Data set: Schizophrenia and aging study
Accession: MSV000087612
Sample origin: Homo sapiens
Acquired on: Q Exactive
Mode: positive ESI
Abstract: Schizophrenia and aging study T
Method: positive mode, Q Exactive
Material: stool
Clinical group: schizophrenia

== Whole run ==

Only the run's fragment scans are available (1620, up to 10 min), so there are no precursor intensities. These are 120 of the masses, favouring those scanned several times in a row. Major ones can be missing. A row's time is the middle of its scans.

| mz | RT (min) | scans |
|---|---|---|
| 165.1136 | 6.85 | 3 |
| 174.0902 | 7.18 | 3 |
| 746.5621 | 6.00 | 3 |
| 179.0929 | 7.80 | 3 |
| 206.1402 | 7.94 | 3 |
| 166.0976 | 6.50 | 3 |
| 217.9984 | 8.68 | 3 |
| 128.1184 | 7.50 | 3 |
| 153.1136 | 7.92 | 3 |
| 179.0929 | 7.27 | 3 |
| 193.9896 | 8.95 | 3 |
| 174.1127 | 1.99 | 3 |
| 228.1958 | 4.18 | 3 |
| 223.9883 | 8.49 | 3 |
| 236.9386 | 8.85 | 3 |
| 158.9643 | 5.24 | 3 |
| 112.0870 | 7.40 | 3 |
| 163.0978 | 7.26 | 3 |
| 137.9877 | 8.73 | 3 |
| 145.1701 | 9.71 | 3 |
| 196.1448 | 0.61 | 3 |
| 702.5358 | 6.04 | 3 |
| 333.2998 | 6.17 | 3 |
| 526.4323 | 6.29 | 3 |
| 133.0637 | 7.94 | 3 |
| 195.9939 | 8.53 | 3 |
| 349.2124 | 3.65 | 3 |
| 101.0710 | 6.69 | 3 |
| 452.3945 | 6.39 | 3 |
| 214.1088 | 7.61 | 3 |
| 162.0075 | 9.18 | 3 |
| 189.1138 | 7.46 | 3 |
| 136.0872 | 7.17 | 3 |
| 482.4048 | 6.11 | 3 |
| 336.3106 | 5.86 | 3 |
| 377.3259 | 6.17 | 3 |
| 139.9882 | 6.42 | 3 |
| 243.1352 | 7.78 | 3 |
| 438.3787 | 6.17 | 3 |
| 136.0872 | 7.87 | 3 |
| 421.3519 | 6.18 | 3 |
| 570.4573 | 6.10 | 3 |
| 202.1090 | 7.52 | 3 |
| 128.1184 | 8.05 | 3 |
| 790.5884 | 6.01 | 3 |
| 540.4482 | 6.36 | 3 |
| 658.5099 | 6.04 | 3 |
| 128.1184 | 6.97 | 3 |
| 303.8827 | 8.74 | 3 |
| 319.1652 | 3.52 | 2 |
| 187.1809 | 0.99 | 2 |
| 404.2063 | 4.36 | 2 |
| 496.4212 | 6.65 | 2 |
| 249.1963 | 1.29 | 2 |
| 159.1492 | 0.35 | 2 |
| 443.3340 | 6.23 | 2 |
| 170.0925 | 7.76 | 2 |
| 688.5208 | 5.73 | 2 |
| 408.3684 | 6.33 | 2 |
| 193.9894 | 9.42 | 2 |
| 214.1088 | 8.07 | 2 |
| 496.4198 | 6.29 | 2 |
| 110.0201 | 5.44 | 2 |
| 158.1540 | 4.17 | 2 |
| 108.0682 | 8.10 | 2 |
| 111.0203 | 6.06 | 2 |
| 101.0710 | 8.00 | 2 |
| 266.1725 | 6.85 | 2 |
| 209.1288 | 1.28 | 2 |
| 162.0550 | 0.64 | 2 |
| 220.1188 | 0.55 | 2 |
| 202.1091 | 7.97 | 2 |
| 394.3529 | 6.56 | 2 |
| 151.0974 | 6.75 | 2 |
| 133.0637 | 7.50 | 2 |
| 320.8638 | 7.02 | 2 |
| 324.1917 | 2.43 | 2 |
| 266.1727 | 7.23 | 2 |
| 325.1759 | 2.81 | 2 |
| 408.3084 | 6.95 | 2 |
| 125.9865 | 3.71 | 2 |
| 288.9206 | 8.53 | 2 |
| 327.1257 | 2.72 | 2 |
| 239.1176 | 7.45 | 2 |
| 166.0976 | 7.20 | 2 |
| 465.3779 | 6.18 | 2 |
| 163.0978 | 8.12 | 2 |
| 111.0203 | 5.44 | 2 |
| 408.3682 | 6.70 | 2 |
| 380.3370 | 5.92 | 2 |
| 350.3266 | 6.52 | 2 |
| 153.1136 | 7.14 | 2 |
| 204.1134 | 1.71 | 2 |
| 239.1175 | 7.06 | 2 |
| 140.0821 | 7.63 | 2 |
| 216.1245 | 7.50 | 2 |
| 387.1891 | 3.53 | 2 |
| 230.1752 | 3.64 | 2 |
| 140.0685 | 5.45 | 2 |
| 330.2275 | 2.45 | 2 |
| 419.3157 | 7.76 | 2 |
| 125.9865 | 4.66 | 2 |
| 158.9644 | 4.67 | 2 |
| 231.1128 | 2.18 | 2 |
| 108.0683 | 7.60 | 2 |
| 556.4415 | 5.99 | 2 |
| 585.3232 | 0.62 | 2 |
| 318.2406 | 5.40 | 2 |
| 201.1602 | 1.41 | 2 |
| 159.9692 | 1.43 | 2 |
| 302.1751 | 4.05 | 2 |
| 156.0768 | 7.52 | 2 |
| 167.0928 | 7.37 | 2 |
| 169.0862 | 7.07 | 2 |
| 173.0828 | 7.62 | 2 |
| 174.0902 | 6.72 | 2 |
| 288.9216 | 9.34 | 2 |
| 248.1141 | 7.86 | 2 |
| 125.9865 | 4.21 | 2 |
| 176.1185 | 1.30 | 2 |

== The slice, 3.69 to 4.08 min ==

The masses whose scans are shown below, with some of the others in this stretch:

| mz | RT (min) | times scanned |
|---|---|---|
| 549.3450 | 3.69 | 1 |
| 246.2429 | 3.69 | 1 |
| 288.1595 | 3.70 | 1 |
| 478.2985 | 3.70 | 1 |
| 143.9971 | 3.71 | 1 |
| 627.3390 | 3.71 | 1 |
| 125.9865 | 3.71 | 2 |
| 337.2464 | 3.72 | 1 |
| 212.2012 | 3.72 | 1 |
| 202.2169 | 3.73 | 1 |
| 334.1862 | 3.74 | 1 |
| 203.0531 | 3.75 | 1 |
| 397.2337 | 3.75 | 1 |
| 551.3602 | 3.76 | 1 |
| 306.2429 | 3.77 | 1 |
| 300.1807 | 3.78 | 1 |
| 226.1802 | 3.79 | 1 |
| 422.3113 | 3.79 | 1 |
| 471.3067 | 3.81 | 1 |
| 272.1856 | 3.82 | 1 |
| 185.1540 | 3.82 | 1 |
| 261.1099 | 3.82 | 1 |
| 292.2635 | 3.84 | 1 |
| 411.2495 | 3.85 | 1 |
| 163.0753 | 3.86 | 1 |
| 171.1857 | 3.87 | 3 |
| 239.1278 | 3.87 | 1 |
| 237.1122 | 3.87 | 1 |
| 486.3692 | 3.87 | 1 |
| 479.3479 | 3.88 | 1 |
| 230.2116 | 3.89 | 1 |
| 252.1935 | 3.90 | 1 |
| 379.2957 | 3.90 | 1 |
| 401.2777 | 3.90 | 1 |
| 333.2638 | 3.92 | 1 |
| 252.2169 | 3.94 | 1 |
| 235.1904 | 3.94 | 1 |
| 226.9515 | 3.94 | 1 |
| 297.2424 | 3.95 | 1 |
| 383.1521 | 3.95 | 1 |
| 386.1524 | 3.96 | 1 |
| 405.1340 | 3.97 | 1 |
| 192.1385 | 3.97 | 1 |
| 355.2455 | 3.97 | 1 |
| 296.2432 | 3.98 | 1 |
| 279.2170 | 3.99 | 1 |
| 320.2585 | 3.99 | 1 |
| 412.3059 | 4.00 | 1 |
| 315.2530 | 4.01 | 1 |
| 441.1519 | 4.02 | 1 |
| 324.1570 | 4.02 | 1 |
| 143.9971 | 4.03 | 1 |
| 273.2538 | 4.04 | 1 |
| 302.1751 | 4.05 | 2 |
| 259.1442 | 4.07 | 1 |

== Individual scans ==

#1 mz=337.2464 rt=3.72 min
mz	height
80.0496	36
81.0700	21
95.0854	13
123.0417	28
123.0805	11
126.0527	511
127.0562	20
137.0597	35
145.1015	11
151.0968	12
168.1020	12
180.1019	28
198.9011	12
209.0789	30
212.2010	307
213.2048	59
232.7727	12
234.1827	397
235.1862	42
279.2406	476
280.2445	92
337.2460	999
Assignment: [M+Na]+ of C17H34N2O3, probably 2-[3-(decanoylamino)propyl-dimethylazaniumyl]acetate, CCCCCCCCCC(=O)NCCC[N+](C)(C)CC(=O)[O-]. (p = 0.71).
Structure candidates for C17H34N2O3 [M+Na]+, most likely first:
- 0.71 2-[3-(decanoylamino)propyl-dimethylazaniumyl]acetate, CCCCCCCCCC(=O)NCCC[N+](C)(C)CC(=O)[O-]
- 0.29 none of these
Fragment ions:
- 337.2460 C17H34N2NaO3+ (precursor)
- 279.2406 C15H32N2NaO+ (*[N+](C)(C)CCCNC(=O)CCCCCCCCC)
- 234.1827 C13H25NNaO+
- 212.2010 C13H26NO+ (*CCCNC(=O)CCCCCCCCC)
- 180.1019 C10H14NO2+
- 137.0597 C8H9O2+
- 126.0527 C4H9NNaO2+
- 123.0417 C5H8NaO2+
- 81.0700 C6H9+
- 80.0496 C5H6N+

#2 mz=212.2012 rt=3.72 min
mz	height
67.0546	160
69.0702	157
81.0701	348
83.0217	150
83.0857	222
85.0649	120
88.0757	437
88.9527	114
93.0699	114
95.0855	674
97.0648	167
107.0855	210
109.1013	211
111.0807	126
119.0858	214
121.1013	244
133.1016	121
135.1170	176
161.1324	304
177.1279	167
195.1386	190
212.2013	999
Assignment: Composition C13H26NO+; not identified further. (p = 0.91).
Fragment ions:
- 212.2013 C13H26NO+ (precursor)
- 135.1170 C10H15+
- 111.0807 C7H11O+
- 109.1013 C8H13+
- 107.0855 C8H11+
- 97.0648 C6H9O+
- 95.0855 C7H11+
- 93.0699 C7H9+
- 88.0757 C4H10NO+
- 85.0649 C5H9O+
- 83.0857 C6H11+
- 81.0701 C6H9+
- 69.0702 C5H9+
- 67.0546 C5H7+

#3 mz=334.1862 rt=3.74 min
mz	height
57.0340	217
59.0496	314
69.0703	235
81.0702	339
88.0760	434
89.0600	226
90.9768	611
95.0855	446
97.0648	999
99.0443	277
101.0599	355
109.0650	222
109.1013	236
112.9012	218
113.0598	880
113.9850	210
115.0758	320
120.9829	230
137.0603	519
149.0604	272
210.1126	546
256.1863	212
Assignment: Tentative composition C15H28NO7+. (p = 0.58).
Fragment ions:
- 149.0604 C9H9O2+
- 137.0603 C8H9O2+
- 115.0758 C6H11O2+
- 113.0598 C6H9O2+
- 109.1013 C8H13+
- 109.0650 C7H9O+
- 101.0599 C5H9O2+
- 99.0443 C5H7O2+
- 97.0648 C6H9O+
- 95.0855 C7H11+
- 89.0600 C4H9O2+
- 88.0760 C4H10NO+
- 81.0702 C6H9+
- 69.0703 C5H9+
- 59.0496 C3H7O+
- 57.0340 C3H5O+

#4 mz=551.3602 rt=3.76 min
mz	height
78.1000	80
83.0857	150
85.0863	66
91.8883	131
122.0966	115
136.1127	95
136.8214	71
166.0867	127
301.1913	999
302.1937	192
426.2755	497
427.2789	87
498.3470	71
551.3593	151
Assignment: Tentative composition C32H47N4O4+. (p = 0.50).
Fragment ions:
- 551.3593 C32H47N4O4+ (precursor)
- 426.2755 C25H36N3O3+
- 301.1913 C18H25N2O2+
- 166.0867 C9H12NO2+
- 136.1127 C9H14N+
- 122.0966 C8H12N+
- 83.0857 C6H11+

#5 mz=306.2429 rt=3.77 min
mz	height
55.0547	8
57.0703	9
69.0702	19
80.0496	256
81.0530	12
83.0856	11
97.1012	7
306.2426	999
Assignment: Composition C19H32NO2+; not identified further. (p = 1.00).
Fragment ions:
- 306.2426 C19H32NO2+ (precursor)
- 83.0856 C6H11+
- 80.0496 C5H6N+
- 69.0702 C5H9+

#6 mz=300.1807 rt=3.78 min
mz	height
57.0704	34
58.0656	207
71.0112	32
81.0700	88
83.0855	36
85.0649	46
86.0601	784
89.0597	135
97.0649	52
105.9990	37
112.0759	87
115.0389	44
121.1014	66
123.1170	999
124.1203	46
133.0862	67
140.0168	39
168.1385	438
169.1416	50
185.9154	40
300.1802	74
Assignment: Composition C15H26NO5+; not identified further. (p = 1.00).
Fragment ions:
- 300.1802 C15H26NO5+ (precursor)
- 168.1385 C10H18NO+
- 133.0862 C6H13O3+
- 123.1170 C9H15+
- 121.1014 C9H13+
- 115.0389 C5H7O3+
- 112.0759 C6H10NO+
- 97.0649 C6H9O+
- 89.0597 C4H9O2+
- 86.0601 C4H8NO+
- 85.0649 C5H9O+
- 81.0700 C6H9+
- 58.0656 C3H8N+

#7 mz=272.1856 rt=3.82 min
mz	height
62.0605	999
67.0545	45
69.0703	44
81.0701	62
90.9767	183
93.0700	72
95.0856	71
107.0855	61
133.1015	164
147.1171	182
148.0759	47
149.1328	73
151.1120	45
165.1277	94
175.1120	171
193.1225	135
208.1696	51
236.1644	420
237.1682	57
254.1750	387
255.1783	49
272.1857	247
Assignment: Composition C14H26NO4+; not identified further. (p = 1.00).
Fragment ions:
- 272.1857 C14H26NO4+ (precursor)
- 254.1750 C14H24NO3+ (loss of H2O)
- 236.1644 C14H22NO2+ (loss of 2 H2O)
- 208.1696 C13H22NO+ (loss of CH2O2 + H2O)
- 193.1225 C12H17O2+
- 175.1120 C12H15O+
- 165.1277 C11H17O+
- 151.1120 C10H15O+
- 149.1328 C11H17+
- 148.0759 C9H10NO+
- 147.1171 C11H15+
- 133.1015 C10H13+
- 107.0855 C8H11+
- 95.0856 C7H11+
- 93.0700 C7H9+
- 81.0701 C6H9+
- 69.0703 C5H9+
- 67.0545 C5H7+
- 62.0605 C2H8NO+

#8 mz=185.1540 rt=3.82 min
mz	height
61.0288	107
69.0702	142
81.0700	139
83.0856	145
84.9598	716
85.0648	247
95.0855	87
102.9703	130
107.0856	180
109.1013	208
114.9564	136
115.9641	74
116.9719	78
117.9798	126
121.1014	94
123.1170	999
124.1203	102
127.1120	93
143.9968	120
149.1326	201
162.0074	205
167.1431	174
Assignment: Ion C11H21O2+, likely [M+H]+ of C11H20O2; structure open. (p = 0.91).
Fragment ions:
- 167.1431 C11H19O+ (loss of H2O)
- 149.1326 C11H17+ (loss of 2 H2O)
- 127.1120 C8H15O+ (loss of C3H6O)
- 123.1170 C9H15+ (loss of C2H6O2)
- 121.1014 C9H13+
- 109.1013 C8H13+ (loss of C3H8O2)
- 107.0856 C8H11+
- 95.0855 C7H11+ (loss of C4H10O2)
- 85.0648 C5H9O+
- 83.0856 C6H11+
- 81.0700 C6H9+
- 69.0702 C5H9+
- 61.0288 C2H5O2+

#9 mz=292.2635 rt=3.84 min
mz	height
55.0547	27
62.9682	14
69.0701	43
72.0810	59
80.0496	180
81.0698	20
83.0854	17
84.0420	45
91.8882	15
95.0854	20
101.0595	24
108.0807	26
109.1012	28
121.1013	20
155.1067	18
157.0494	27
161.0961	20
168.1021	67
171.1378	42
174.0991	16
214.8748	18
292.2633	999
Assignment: Composition C19H34NO+; not identified further. (p = 0.90).
Structure candidates for C19H33NO [M+H]+, most likely first:
- 0.14 2-(1-pentylcyclopropyl)-1-(1H-pyrrol-2-yl)heptan-2-ol, CCCCCC(O)(Cc1ccc[nH]1)C1(CCCCC)CC1
- 0.07 CC(C)C1CCC(C#N)(C2(O)CCC(C)(C)CC2C)CC1
- 0.79 none of these
Fragment ions:
- 292.2633 C19H34NO+ (precursor)
- 121.1013 C9H13+
- 109.1012 C8H13+
- 108.0807 C7H10N+
- 95.0854 C7H11+
- 83.0854 C6H11+
- 81.0698 C6H9+
- 80.0496 C5H6N+
- 72.0810 C4H10N+
- 69.0701 C5H9+
- 55.0547 C4H7+

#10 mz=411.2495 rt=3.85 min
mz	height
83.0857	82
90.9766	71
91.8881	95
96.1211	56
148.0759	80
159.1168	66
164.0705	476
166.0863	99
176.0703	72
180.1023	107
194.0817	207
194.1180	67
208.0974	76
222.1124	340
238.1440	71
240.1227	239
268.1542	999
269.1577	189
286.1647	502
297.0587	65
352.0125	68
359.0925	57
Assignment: Ion C21H35N2O6+, likely [M+H]+ of C21H34N2O6; structure open. (p = 0.88).
Fragment ions:
- 286.1647 C14H24NO5+
- 268.1542 C14H22NO4+
- 240.1227 C12H18NO4+
- 238.1440 C13H20NO3+
- 222.1124 C12H16NO3+
- 208.0974 C11H14NO3+
- 194.1180 C11H16NO2+
- 194.0817 C10H12NO3+
- 180.1023 C10H14NO2+
- 176.0703 C10H10NO2+
- 166.0863 C9H12NO2+
- 164.0705 C9H10NO2+
- 159.1168 C12H15+
- 148.0759 C9H10NO+
- 83.0857 C6H11+

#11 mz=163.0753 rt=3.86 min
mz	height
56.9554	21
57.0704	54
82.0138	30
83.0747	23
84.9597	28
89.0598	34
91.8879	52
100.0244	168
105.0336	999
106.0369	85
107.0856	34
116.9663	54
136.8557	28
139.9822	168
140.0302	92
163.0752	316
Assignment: Composition C10H11O2+; not identified further. Possibly formed in the source. (p = 0.98).
Fragment ions:
- 163.0752 C10H11O2+ (precursor)
- 105.0336 C7H5O+ (loss of C3H6O)

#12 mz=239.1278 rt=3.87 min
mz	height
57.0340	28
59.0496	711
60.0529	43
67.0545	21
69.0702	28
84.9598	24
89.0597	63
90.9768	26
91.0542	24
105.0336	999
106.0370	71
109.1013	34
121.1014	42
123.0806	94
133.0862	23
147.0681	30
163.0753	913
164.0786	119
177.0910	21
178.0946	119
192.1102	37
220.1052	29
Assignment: Ion C13H19O4+, likely [M+H]+ of C13H18O4; structure open. (p = 0.96).
Structure candidates for C13H18O4 [M+H]+, most likely first:
- 0.14 2-[2-(2-methoxyethoxy)ethoxy]-1-phenylethanone, COCCOCCOCC(=O)c1ccccc1
- 0.09 1-(2-hydroxypropoxy)propan-2-yl benzoate, CC(O)COCC(C)OC(=O)c1ccccc1
- 0.77 none of these
Fragment ions:
- 163.0753 C10H11O2+ (loss of C3H8O2)
- 123.0806 C8H11O+
- 121.1014 C9H13+
- 105.0336 C7H5O+
- 89.0597 C4H9O2+
- 59.0496 C3H7O+

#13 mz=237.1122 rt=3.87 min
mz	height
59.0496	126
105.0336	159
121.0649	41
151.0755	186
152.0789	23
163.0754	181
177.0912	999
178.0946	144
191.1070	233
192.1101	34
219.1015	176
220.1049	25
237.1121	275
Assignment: Ion C13H17O4+, likely [M+H]+ of C13H16O4; structure open. (p = 0.88).
Fragment ions:
- 237.1121 C13H17O4+ (precursor)
- 219.1015 C13H15O3+ (loss of H2O)
- 191.1070 C12H15O2+ (loss of CH2O2)
- 177.0912 C11H13O2+ (loss of C2H4O2)
- 163.0754 C10H11O2+ (loss of C3H6O2)
- 151.0755 C9H11O2+ (loss of C4H6O2)
- 121.0649 C8H9O+
- 105.0336 C7H5O+
- 59.0496 C3H7O+

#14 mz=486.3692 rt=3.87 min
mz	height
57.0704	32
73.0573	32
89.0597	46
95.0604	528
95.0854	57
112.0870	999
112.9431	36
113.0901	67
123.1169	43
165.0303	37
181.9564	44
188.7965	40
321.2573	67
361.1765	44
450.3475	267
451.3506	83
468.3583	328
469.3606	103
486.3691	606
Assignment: Ion C29H48N3O3+, likely [M+H]+ of C29H47N3O3; structure open. (p = 0.96). Likely class: Steroids and steroid derivatives.
Structure candidates for C29H47N3O3 [M+H]+, most likely first:
- 0.10 CC(CCC(=O)NCCc1cnc[nH]1)C1CCC2C3CC(O)C4CC(O)CCC4(C)C3CCC12C (in silico)
- 0.90 none of these
Fragment ions:
- 486.3691 C29H48N3O3+ (precursor)
- 468.3583 C29H46N3O2+ (loss of H2O)
- 450.3475 C29H44N3O+ (loss of 2 H2O)
- 321.2573 C24H33+
- 123.1169 C9H15+
- 112.0870 C5H10N3+
- 95.0854 C7H11+
- 95.0604 C5H7N2+

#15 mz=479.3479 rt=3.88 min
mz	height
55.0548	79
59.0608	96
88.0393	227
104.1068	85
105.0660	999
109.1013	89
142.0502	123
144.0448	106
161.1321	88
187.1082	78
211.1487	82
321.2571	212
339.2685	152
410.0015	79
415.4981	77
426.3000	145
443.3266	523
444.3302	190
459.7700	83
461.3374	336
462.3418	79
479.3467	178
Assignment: Ion C27H47N2O5+, likely [M+H]+ of C27H46N2O5; structure open. (p = 0.77). Likely class: Steroids and steroid derivatives.
Fragment ions:
- 479.3467 C27H47N2O5+ (precursor)
- 461.3374 C27H45N2O4+ (loss of H2O)
- 443.3266 C27H43N2O3+ (loss of 2 H2O)
- 426.3000 C27H40NO3+ (loss of 2 H2O + NH3)
- 339.2685 C24H35O+
- 321.2571 C24H33+
- 211.1487 C16H19+
- 187.1082 C8H15N2O3+
- 161.1321 C12H17+
- 144.0448 C9H6NO+
- 142.0502 C6H8NO3+
- 109.1013 C8H13+
- 105.0660 C3H9N2O2+
- 104.1068 C5H14NO+
- 88.0393 C3H6NO2+
- 59.0608 C2H7N2+
- 55.0548 C4H7+

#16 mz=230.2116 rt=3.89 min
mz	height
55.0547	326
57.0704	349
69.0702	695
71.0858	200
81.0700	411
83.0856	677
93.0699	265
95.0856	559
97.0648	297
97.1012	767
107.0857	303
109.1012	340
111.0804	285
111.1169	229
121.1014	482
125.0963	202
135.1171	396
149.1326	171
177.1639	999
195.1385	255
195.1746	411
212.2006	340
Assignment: Composition C13H28NO2+; not identified further. (p = 0.99). Likely class: Fatty Acyls.
Fragment ions:
- 212.2006 C13H26NO+ (loss of H2O)
- 195.1746 C13H23O+ (loss of H2O + NH3)
- 177.1639 C13H21+ (loss of 2 H2O + NH3)
- 149.1326 C11H17+
- 135.1171 C10H15+
- 125.0963 C8H13O+
- 121.1014 C9H13+
- 111.1169 C8H15+
- 111.0804 C7H11O+
- 109.1012 C8H13+
- 107.0857 C8H11+
- 97.1012 C7H13+
- 97.0648 C6H9O+
- 95.0856 C7H11+
- 93.0699 C7H9+
- 83.0856 C6H11+
- 81.0700 C6H9+
- 71.0858 C5H11+
- 69.0702 C5H9+
- 57.0704 C4H9+
- 55.0547 C4H7+

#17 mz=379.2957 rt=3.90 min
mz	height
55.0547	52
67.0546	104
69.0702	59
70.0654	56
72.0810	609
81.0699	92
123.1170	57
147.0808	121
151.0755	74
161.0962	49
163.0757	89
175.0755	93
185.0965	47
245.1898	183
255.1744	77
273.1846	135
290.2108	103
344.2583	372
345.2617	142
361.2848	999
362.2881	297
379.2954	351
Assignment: Ion C22H39N2O3+, likely [M+H]+ of C22H38N2O3; structure open. (p = 0.88).
Fragment ions:
- 379.2954 C22H39N2O3+ (precursor)
- 361.2848 C22H37N2O2+ (loss of H2O)
- 344.2583 C22H34NO2+ (loss of H2O + NH3)
- 290.2108 C18H28NO2+ (loss of C4H11NO)
- 245.1898 C17H25O+
- 185.0965 C13H13O+
- 175.0755 C11H11O2+
- 163.0757 C10H11O2+
- 161.0962 C11H13O+
- 151.0755 C9H11O2+
- 147.0808 C10H11O+
- 123.1170 C9H15+
- 81.0699 C6H9+
- 72.0810 C4H10N+
- 70.0654 C4H8N+
- 69.0702 C5H9+
- 67.0546 C5H7+
- 55.0547 C4H7+

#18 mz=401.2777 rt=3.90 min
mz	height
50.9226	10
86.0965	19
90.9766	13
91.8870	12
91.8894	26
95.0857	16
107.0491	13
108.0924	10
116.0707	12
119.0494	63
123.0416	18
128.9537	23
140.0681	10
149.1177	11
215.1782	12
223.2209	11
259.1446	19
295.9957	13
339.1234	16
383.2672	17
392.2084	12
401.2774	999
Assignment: Elutes with scan 17, and together they fit one molecule, C22H38N2O3, as [M+H]+ there and [M+Na]+ here. The ion is then C22H38N2NaO3+.
Fragment ions:
- 401.2774 C22H38N2NaO3+ (precursor)
- 383.2672 C22H36N2NaO2+ (loss of H2O)
- 149.1177 C7H17O3+
- 140.0681 C5H11NNaO2+
- 123.0416 C5H8NaO2+
- 119.0494 C8H7O+
- 116.0707 C5H10NO2+
- 107.0491 C7H7O+
- 95.0857 C7H11+
- 86.0965 C5H12N+

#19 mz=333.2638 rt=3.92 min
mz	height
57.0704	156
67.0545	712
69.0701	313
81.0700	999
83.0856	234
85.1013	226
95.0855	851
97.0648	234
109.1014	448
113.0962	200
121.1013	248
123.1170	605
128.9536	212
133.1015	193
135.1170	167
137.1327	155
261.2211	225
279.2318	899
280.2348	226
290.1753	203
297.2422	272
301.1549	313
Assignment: Level 3: related to FA 18:1;O2, with +H2O (+18.0106 Da). Ion formula C18H37O5+. The scaffold is a hypothesis.
Fragment ions:
- 297.2422 C18H33O3+ (loss of 2 H2O)
- 279.2318 C18H31O2+ (loss of 3 H2O)
- 261.2211 C18H29O+
- 137.1327 C10H17+
- 135.1170 C10H15+
- 133.1015 C10H13+
- 123.1170 C9H15+
- 121.1013 C9H13+
- 113.0962 C7H13O+
- 109.1014 C8H13+
- 97.0648 C6H9O+
- 95.0855 C7H11+
- 85.1013 C6H13+
- 83.0856 C6H11+
- 81.0700 C6H9+
- 69.0701 C5H9+
- 67.0545 C5H7+
- 57.0704 C4H9+

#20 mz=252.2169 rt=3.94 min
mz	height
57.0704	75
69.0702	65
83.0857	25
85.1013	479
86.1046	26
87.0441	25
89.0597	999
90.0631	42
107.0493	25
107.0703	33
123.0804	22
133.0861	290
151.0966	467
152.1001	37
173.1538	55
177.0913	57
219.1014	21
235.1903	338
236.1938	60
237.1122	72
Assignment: Ion C12H30NO4+, likely [M+NH4]+ of C12H26O4; structure open. (p = 0.97). Likely class: Organooxygen compounds.
Fragment ions:
- 235.1903 C12H27O4+ (loss of NH3)
- 173.1538 C10H21O2+
- 151.0966 C6H15O4+
- 133.0861 C6H13O3+
- 89.0597 C4H9O2+
- 85.1013 C6H13+
- 69.0702 C5H9+
- 57.0704 C4H9+

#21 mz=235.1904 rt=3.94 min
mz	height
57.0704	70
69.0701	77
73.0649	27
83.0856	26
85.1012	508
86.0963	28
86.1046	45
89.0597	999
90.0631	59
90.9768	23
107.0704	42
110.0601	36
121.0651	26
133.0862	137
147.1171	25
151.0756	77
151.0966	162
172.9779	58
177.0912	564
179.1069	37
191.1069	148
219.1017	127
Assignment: Elutes with scan 20, and together they fit one molecule, C12H26O4, as [M+NH4]+ there and [M+H]+ here. Tentatively 2-[2-(2-hexoxyethoxy)ethoxy]ethanol, CCCCCCOCCOCCOCCO (C12H26O4, [M+H]+). (p = 0.52). Likely class: Organooxygen compounds.
Structure candidates for C12H26O4 [M+H]+, most likely first:
- 0.52 2-[2-(2-hexoxyethoxy)ethoxy]ethanol, CCCCCCOCCOCCOCCO
- 0.11 2-[2-[2-(4-methylpentoxy)ethoxy]ethoxy]ethanol, CC(C)CCCOCCOCCOCCO
- 0.03 CCC(C)CCOCCOCCOCCO (in silico)
- 0.34 none of these
Fragment ions:
- 151.0966 C6H15O4+ (loss of C6H12)
- 133.0862 C6H13O3+
- 107.0704 C4H11O3+
- 89.0597 C4H9O2+
- 85.1012 C6H13+
- 69.0701 C5H9+
- 57.0704 C4H9+

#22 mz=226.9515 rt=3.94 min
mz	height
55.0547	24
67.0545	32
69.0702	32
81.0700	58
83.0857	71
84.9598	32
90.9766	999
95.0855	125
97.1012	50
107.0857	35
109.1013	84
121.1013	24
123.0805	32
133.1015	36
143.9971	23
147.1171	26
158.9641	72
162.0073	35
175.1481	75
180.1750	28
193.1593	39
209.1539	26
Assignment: Likely salt cluster ion. (p = 0.95)

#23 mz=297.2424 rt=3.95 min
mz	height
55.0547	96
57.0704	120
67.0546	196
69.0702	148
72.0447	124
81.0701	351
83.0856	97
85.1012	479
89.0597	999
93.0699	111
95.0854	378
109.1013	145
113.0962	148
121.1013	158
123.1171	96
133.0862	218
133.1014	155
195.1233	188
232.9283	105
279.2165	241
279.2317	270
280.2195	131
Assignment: Composition C18H33O3+; not identified further. (p = 1.00).
Fragment ions:
- 279.2317 C18H31O2+ (loss of H2O)
- 133.1014 C10H13+
- 123.1171 C9H15+
- 121.1013 C9H13+
- 113.0962 C7H13O+
- 109.1013 C8H13+
- 95.0854 C7H11+
- 93.0699 C7H9+
- 85.1012 C6H13+
- 83.0856 C6H11+
- 81.0701 C6H9+
- 69.0702 C5H9+
- 67.0546 C5H7+
- 57.0704 C4H9+
- 55.0547 C4H7+

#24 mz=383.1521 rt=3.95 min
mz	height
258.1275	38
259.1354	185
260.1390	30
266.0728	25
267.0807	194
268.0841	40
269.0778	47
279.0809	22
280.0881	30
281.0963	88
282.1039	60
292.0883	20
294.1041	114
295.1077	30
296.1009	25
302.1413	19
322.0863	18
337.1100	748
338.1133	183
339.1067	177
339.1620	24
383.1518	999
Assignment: Ion C22H24ClN2O2+, likely [M+H]+ of C22H23ClN2O2; structure open. (p = 1.00).
Fragment ions:
- 383.1518 C22H24ClN2O2+ (precursor)
- 337.1100 C20H18ClN2O+ (loss of C2H6O)
- 294.1041 C19H17ClN+ (loss of C3H7NO2)
- 282.1039 C18H17ClN+
- 281.0963 C18H16ClN+•
- 280.0881 C18H15ClN+
- 267.0807 C17H14ClN+•
- 259.1354 C19H17N+•
- 258.1275 C19H16N+

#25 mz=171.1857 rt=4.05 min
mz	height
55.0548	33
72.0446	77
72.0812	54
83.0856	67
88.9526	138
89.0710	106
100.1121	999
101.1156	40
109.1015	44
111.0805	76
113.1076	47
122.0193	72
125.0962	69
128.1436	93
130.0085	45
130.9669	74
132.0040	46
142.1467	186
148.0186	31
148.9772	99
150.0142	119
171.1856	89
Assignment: Ion C10H23N2+, likely [M+H]+ of C10H22N2; structure open. (p = 0.86).
Structure candidates for C10H22N2 [M+H]+, most likely first:
- 0.17 N,N,N',N'-tetraethylethene-1,2-diamine, CCN(C=CN(CC)CC)CC
- 0.83 none of these
Fragment ions:
- 171.1856 C10H23N2+ (precursor)
- 128.1436 C8H18N+ (loss of C2H5N)
- 113.1076 C6H13N2+ (loss of C4H10)
- 100.1121 C6H14N+ (loss of C4H9N)
- 83.0856 C6H11+ (loss of C4H12N2)
- 72.0812 C4H10N+ (loss of C6H13N)

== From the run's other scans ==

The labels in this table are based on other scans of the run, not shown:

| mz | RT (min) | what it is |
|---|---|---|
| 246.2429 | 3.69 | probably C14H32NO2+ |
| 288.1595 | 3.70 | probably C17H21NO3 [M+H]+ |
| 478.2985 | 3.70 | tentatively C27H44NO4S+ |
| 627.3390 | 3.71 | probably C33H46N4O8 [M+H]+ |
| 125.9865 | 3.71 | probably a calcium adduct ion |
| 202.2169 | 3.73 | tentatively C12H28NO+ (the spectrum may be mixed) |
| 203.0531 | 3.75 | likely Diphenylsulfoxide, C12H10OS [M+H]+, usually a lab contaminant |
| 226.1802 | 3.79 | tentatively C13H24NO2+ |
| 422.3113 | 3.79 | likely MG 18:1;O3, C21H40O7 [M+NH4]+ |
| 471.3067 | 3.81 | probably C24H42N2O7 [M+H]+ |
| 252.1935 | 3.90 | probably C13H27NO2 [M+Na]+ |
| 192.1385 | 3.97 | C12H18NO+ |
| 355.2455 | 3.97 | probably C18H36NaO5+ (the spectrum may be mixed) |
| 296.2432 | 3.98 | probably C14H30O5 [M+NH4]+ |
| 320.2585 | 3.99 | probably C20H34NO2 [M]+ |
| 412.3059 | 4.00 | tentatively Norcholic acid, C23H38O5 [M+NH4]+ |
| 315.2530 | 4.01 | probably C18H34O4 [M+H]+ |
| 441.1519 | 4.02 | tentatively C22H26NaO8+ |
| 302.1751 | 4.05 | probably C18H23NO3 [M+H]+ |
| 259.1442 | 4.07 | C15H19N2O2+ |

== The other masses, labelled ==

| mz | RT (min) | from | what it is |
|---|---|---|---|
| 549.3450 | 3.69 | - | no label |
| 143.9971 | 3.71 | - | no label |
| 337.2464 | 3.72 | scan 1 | likely 2-[3-(decanoylamino)propyl-dimethylazaniumyl]acetate, C17H34N2O3 [M+Na]+, usually a lab contaminant |
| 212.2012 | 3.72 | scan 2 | C13H26NO+ |
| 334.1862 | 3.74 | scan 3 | tentatively C15H28NO7+ |
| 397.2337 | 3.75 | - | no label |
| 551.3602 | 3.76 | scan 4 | tentatively C32H47N4O4+ |
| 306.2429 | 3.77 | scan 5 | C19H32NO2+ |
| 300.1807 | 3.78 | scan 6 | C15H26NO5+ |
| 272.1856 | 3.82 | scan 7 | C14H26NO4+ |
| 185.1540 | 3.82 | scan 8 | probably C11H20O2 [M+H]+ |
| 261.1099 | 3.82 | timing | probably [M+Na]+ of the molecule that gives 239.1278 (C13H18O4) |
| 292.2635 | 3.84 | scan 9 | C19H34NO+ |
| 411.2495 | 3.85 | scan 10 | probably C21H34N2O6 [M+H]+ |
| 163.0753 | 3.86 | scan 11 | C10H11O2+ |
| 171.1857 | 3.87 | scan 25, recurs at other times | probably C10H22N2 [M+H]+ (perhaps background, or a peak's tail) |
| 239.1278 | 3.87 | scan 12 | probably C13H18O4 [M+H]+ |
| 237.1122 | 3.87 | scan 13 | probably C13H16O4 [M+H]+ |
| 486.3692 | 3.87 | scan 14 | probably C29H47N3O3 [M+H]+ |
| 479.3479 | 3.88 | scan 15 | probably C27H46N2O5 [M+H]+ |
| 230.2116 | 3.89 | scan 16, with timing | probably [M+H]+ of the molecule that gives 252.1935 (C13H27NO2) |
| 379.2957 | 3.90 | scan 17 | probably C22H38N2O3 [M+H]+ |
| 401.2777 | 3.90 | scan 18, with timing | probably [M+Na]+ of the molecule that gives 379.2957 (C22H38N2O3) |
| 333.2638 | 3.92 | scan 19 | C18H37O5+ |
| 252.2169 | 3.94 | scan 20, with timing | probably [M+NH4]+ of the molecule that gives 235.1904 (tentatively 2-[2-(2-hexoxyethoxy)ethoxy]ethanol), usually a lab contaminant |
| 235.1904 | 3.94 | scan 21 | tentatively 2-[2-(2-hexoxyethoxy)ethoxy]ethanol, C12H26O4 [M+H]+, usually a lab contaminant |
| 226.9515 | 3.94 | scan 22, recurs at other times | probably a salt cluster ion (perhaps background, or a peak's tail) |
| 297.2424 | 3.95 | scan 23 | C18H33O3+ |
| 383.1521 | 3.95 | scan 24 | probably C22H23ClN2O2 [M+H]+ |
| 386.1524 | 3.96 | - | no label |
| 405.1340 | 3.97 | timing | probably [M+Na]+ of the molecule that gives 383.1521 (C22H23ClN2O2) |
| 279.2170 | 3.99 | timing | probably [M+H]+ of the molecule that gives 296.2432 (C14H30O5) |
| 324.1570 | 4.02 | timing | probably [M+Na]+ of the molecule that gives 302.1751 (C18H23NO3) |
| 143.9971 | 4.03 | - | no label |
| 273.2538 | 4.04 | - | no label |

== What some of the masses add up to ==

- At 3.87 min, 2 masses probably come from one molecule, C13H18O4: 239.1278 [M+H]+ and 261.1099 [M+Na]+.
- At 3.90 min, 2 masses probably come from one molecule, C13H27NO2: 252.1935 [M+Na]+ and 230.2116 [M+H]+.
- At 3.90 min, 2 masses probably come from one molecule, C22H38N2O3: 379.2957 [M+H]+ and 401.2777 [M+Na]+.
- At 3.94 min, 2 masses probably come from one molecule, tentatively 2-[2-(2-hexoxyethoxy)ethoxy]ethanol (C12H26O4), usually a lab contaminant: 235.1904 [M+H]+ and 252.2169 [M+NH4]+.
- At 3.95 min, 2 masses probably come from one molecule, C22H23ClN2O2: 383.1521 [M+H]+ and 405.1340 [M+Na]+.
- At 3.98 min, 2 masses probably come from one molecule, C14H30O5: 296.2432 [M+NH4]+ and 279.2170 [M+H]+.
- At 4.05 min, 2 masses probably come from one molecule, C18H23NO3: 302.1751 [M+H]+ and 324.1570 [M+Na]+.